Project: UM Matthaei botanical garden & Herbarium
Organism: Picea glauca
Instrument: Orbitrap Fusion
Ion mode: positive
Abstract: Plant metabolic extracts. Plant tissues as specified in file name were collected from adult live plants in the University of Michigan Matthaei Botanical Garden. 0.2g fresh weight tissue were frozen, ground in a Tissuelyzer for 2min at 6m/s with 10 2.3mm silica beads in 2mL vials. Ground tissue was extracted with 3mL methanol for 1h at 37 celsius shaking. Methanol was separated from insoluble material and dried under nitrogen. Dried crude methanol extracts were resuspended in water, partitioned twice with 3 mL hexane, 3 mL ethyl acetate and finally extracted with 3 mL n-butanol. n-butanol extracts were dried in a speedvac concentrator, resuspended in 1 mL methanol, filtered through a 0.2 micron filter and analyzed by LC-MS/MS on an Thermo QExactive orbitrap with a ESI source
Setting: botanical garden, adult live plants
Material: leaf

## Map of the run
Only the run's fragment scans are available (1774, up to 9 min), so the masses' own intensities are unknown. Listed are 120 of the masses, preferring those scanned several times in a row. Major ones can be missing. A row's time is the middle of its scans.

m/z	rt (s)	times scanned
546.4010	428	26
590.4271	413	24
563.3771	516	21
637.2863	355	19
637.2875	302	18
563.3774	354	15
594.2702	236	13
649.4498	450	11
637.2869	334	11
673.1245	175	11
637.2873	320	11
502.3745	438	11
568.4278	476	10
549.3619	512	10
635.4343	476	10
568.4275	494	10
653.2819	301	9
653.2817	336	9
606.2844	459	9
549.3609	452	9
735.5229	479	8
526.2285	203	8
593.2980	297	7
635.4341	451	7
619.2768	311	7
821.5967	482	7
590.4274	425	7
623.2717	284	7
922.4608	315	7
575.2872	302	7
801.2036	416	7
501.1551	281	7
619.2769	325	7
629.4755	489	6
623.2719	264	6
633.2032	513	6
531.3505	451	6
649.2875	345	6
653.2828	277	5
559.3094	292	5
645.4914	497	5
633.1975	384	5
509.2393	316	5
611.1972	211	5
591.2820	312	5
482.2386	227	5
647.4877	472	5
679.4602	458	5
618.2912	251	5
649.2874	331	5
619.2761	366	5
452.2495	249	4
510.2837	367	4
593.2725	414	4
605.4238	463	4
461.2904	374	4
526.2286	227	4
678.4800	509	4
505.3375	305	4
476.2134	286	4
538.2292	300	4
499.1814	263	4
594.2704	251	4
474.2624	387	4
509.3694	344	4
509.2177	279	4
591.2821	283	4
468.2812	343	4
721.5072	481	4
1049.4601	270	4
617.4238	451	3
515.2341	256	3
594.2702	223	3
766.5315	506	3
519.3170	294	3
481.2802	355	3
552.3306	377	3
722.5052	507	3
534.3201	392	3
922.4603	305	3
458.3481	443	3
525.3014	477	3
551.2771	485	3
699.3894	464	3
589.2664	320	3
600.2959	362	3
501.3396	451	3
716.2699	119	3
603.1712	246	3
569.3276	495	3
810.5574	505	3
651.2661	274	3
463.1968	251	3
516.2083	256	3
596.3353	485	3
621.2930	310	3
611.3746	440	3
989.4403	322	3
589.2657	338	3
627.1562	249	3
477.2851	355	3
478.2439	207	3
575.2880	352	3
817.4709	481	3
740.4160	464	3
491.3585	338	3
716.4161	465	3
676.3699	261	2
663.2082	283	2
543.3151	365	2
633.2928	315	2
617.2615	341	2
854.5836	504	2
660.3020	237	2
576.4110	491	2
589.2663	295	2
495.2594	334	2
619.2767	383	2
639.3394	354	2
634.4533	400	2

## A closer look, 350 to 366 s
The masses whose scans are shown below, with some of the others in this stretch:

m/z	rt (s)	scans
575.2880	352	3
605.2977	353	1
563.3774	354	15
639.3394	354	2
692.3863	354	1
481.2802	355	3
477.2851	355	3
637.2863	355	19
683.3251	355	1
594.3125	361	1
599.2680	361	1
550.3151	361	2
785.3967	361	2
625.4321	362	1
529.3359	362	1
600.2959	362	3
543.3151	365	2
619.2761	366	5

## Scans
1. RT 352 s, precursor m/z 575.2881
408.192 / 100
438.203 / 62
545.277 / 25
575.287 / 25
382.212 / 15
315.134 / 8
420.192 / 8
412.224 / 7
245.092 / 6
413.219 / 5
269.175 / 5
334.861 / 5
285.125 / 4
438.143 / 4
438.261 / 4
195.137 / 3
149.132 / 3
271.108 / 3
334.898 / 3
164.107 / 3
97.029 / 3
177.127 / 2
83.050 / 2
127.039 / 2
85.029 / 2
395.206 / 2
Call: Best ion formula, uncertain: C32H39N4O6+. Estimated probability 0.63.
Peaks:
- 245.092 = C13H13N2O3+
- 269.175 = C15H25O4+
- 285.125 = C16H17N2O3+
- 315.134 = C17H19N2O4+
- 382.212 = C22H28N3O3+
- 408.192 = C23H26N3O4+
- 412.224 = C23H30N3O4+
- 413.219 = C22H29N4O4+
- 420.192 = C24H26N3O4+
- 438.203 = C24H28N3O5+
- 545.277 = C31H37N4O5+
- 575.287 = C32H39N4O6+ precursor

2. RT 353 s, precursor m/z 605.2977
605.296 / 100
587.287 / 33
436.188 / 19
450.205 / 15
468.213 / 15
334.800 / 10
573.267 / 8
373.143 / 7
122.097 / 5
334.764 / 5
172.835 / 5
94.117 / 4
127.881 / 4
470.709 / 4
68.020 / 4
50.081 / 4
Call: C33H41N4O7+; most likely C33H40N4O7 as [M+H]+. No structure assigned. Estimated probability 0.87. Likely class: Tetrapyrroles and derivatives.
Peaks:
- 122.097 = C8H12N+
- 436.188 = C24H26N3O5+
- 468.213 = C25H30N3O6+
- 587.287 = C33H39N4O6+
- 605.296 = C33H41N4O7+ precursor

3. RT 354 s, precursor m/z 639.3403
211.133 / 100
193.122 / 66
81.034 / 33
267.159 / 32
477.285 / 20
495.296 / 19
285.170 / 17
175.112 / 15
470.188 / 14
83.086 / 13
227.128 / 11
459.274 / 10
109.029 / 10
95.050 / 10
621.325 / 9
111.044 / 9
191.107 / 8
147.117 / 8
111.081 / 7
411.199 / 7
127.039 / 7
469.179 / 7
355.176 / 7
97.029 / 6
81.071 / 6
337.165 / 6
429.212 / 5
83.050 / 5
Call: Candidate ion formulas, none certain: C33H51O12+ 0.16. Fragments with one fitting formula: 147.117 C11H15+, 127.039 C6H7O3+, 111.081 C7H11O+, 111.044 C6H7O2+, 109.029 C6H5O2+, 97.029 C5H5O2+, 95.050 C6H7O+, 83.086 C6H11+, 83.050 C5H7O+, 81.071 C6H9+, 81.034 C5H5O+.

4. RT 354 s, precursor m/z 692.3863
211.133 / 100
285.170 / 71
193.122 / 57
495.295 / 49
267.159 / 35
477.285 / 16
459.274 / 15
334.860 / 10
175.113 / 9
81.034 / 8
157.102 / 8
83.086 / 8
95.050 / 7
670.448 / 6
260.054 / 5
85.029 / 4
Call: Likely the lipid MGDG 24:4;O4 (C33H54O14, [M+NH4]+). Estimated probability 0.80.
Peaks:
- 81.034 = C5H5O+
- 83.086 = C6H11+
- 85.029 = C4H5O2+
- 95.050 = C6H7O+
- 157.102 = C12H13+
- 175.113 = C12H15O+
- 193.122 = C12H17O2+
- 211.133 = C12H19O3+
- 267.159 = C15H23O4+
- 285.170 = C15H25O5+
- 495.295 = C27H43O8+

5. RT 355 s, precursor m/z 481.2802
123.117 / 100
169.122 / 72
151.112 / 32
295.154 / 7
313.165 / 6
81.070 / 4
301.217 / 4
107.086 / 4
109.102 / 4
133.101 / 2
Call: Best ion formula, uncertain: C26H41O8+. Another ion of the same compound would help confirm this. Estimated probability 0.54.
Peaks:
- 81.070 = C6H9+
- 123.117 = C9H15+
- 151.112 = C10H15O+
- 169.122 = C10H17O2+
- 295.154 = C16H23O5+
- 301.217 = C20H29O2+
- 313.165 = C16H25O6+

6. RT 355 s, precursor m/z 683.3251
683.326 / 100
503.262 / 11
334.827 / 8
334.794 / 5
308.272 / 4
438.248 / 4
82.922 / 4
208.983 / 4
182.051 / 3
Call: Best ion formula, uncertain: C32H52NaO14+.

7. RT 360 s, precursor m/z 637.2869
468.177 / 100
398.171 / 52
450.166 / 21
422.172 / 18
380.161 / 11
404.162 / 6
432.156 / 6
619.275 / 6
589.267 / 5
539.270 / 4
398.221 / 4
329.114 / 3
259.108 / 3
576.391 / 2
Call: Best ion formula, uncertain: C33H41N4O9+. Another ion of the same compound would help confirm this. Estimated probability 0.74.
Peaks:
- 380.161 = C21H22N3O4+
- 398.171 = C21H24N3O5+
- 404.162 = C23H22N3O4+
- 422.172 = C23H24N3O5+
- 432.156 = C24H22N3O5+
- 450.166 = C24H24N3O6+
- 468.177 = C24H26N3O7+
- 589.267 = C32H37N4O7+
- 619.275 = C33H39N4O8+

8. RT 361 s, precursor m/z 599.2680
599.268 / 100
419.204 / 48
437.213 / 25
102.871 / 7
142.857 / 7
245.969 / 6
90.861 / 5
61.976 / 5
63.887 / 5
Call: Best ion formula, uncertain: C27H44NaO13+. Estimated probability 0.84.
Peaks:
- 419.204 = C21H32NaO7+
- 437.213 = C21H34NaO8+
- 599.268 = C27H44NaO13+ precursor

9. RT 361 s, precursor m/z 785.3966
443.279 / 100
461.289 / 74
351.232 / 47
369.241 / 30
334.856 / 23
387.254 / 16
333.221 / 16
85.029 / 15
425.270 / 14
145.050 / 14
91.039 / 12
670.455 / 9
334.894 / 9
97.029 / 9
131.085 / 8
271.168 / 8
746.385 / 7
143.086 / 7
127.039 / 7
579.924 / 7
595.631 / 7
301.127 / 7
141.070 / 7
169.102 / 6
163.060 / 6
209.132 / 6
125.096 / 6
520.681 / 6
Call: Best ion formula, uncertain: C39H61O16+. Estimated probability 0.82. Likely class: Steroids and steroid derivatives.
Peaks:
- 85.029 = C4H5O2+
- 91.039 = C3H7O3+
- 97.029 = C5H5O2+
- 125.096 = C8H13O+
- 127.039 = C6H7O3+
- 131.085 = C10H11+
- 141.070 = C11H9+
- 143.086 = C11H11+
- 145.050 = C6H9O4+
- 163.060 = C6H11O5+
- 169.102 = C13H13+
- 209.132 = C16H17+
- 333.221 = C24H29O+
- 351.232 = C24H31O2+
- 369.241 = C24H33O3+
- 387.254 = C24H35O4+
- 425.270 = C27H37O4+
- 443.279 = C27H39O5+
- 461.289 = C27H41O6+

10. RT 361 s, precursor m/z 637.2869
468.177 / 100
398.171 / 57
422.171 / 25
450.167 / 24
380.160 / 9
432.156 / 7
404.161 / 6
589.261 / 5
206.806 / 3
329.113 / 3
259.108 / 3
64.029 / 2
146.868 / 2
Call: Best ion formula, uncertain: C33H41N4O9+. Another ion of the same compound would help confirm this. Estimated probability 0.72.
Peaks:
- 380.160 = C21H22N3O4+
- 398.171 = C21H24N3O5+
- 404.161 = C23H22N3O4+
- 422.171 = C23H24N3O5+
- 432.156 = C24H22N3O5+
- 450.167 = C24H24N3O6+
- 468.177 = C24H26N3O7+

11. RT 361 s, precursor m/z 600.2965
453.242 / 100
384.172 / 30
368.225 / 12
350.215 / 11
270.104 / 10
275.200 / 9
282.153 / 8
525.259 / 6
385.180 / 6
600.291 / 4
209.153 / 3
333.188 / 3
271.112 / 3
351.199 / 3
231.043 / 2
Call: Best ion formula, uncertain: C27H47NNaO12+. Another ion of the same compound would help confirm this.

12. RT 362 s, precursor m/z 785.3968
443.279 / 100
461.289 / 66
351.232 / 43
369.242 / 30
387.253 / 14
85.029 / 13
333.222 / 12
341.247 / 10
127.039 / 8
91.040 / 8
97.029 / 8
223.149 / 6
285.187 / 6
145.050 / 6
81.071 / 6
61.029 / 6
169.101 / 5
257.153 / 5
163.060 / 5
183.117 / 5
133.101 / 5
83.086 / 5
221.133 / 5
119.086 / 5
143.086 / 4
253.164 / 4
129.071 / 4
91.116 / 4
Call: Best ion formula, uncertain: C39H61O16+. Estimated probability 0.82. Likely class: Steroids and steroid derivatives.
Peaks:
- 61.029 = C2H5O2+
- 81.071 = C6H9+
- 83.086 = C6H11+
- 85.029 = C4H5O2+
- 91.040 = C3H7O3+
- 97.029 = C5H5O2+
- 119.086 = C9H11+
- 127.039 = C6H7O3+
- 129.071 = C10H9+
- 133.101 = C10H13+
- 143.086 = C11H11+
- 145.050 = C6H9O4+
- 163.060 = C6H11O5+
- 169.101 = C13H13+
- 183.117 = C14H15+
- 221.133 = C17H17+
- 223.149 = C17H19+
- 253.164 = C11H25O6+
- 257.153 = C17H21O2+
- 333.222 = C24H29O+
- 341.247 = C23H33O2+
- 351.232 = C24H31O2+
- 369.242 = C24H33O3+
- 387.253 = C24H35O4+
- 443.279 = C27H39O5+
- 461.289 = C27H41O6+

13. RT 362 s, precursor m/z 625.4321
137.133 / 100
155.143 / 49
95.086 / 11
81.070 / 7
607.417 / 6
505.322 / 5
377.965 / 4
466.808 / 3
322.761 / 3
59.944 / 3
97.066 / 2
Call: Candidate ion formulas, none certain: C35H61O9+ 0.59. If right, neutral C35H60O9, [M+H]+. If C35H61O9+: peaks explained: 155.143 C10H19O+, 137.133 C10H17+, 95.086 C7H11+, 81.070 C6H9+.

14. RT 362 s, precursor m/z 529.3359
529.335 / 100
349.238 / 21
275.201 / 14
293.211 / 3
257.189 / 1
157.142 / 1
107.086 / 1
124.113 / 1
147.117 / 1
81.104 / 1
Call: Candidate ion formulas, none certain: C28H49O9+ 0.67. If right, neutral C28H48O9, [M+H]+. If C28H49O9+: fragments: 349.238 C21H33O4+, 293.211 C18H29O3+, 275.201 C18H27O2+, 257.189 C18H25O+.

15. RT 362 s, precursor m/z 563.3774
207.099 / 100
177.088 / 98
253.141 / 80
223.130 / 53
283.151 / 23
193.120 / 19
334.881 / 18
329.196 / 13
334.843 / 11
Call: Candidate ion formulas, none certain: C27H56NaO10+ 0.27.

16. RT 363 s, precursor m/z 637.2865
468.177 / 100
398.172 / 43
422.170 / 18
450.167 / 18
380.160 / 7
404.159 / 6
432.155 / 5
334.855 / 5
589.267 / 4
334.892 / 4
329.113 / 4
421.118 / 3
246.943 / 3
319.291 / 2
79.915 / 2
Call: Best ion formula, uncertain: C33H41N4O9+. Another ion of the same compound would help confirm this. Estimated probability 0.70.
Peaks:
- 329.113 = C17H17N2O5+
- 380.160 = C21H22N3O4+
- 398.172 = C21H24N3O5+
- 404.159 = C23H22N3O4+
- 422.170 = C23H24N3O5+
- 432.155 = C24H22N3O5+
- 450.167 = C24H24N3O6+
- 468.177 = C24H26N3O7+
- 589.267 = C32H37N4O7+

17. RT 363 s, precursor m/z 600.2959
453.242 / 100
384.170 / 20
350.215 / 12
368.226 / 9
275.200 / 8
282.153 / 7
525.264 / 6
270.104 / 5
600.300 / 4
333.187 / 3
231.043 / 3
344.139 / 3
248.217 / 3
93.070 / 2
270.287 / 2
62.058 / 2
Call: Best ion formula, uncertain: C27H47NNaO12+. Another ion of the same compound would help confirm this.

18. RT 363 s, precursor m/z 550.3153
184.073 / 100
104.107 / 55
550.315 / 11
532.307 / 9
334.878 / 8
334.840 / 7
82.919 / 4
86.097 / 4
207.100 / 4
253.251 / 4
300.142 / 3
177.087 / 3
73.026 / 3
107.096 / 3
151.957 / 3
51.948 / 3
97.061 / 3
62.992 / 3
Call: C26H49NO9P+; most likely C26H48NO9P as [M+H]+. No structure assigned. A better scan would help confirm this. Estimated probability 0.70.
Peaks:
- 104.107 = C5H14NO+
- 184.073 = C5H15NO4P+
- 550.315 = C26H49NO9P+ precursor

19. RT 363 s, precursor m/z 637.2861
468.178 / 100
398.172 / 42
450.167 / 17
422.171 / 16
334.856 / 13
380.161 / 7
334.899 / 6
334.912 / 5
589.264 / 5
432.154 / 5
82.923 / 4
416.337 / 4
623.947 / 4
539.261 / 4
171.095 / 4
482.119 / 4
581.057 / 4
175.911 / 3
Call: Best ion formula, uncertain: C33H41N4O9+. Another ion of the same compound would help confirm this. Estimated probability 0.67.
Peaks:
- 380.161 = C21H22N3O4+
- 398.172 = C21H24N3O5+
- 422.171 = C23H24N3O5+
- 450.167 = C24H24N3O6+
- 468.178 = C24H26N3O7+
- 589.264 = C32H37N4O7+

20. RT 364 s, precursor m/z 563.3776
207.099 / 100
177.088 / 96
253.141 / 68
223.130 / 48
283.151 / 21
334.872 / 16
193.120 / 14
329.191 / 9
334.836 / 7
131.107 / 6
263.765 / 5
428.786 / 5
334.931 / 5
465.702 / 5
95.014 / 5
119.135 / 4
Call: Candidate ion formulas, none certain: C27H56NaO10+ 0.11.

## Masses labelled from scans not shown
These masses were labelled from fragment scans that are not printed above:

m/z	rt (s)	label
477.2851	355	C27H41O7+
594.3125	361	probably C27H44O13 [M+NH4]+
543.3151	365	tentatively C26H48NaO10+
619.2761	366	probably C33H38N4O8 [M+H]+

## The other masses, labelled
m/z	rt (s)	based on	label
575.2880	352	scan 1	tentatively C32H39N4O6+
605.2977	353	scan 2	probably C33H40N4O7 [M+H]+
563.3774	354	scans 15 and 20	no label
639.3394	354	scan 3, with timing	probably [M+H-2H2O]+ of the molecule that gives 692.3863 (likely MGDG 24:4;O4)
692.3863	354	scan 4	likely MGDG 24:4;O4, C33H54O14 [M+NH4]+
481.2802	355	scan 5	tentatively C26H41O8+
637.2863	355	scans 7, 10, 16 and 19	tentatively C33H41N4O9+
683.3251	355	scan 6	tentatively C32H52NaO14+
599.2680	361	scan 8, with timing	probably [M+Na]+ of the molecule that gives 594.3125 (C27H44O13)
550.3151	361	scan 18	probably C26H48NO9P [M+H]+
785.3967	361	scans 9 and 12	tentatively C39H61O16+
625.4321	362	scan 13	no label
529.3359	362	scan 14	no label
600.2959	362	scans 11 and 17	tentatively C27H47NNaO12+

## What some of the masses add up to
- At 354 s, 2 masses probably come from one molecule, likely MGDG 24:4;O4 (C33H54O14): 692.3863 [M+NH4]+ and 639.3394 [M+H-2H2O]+.
- At 361 s, 2 masses probably come from one molecule, C27H44O13: 594.3125 [M+NH4]+ and 599.2680 [M+Na]+.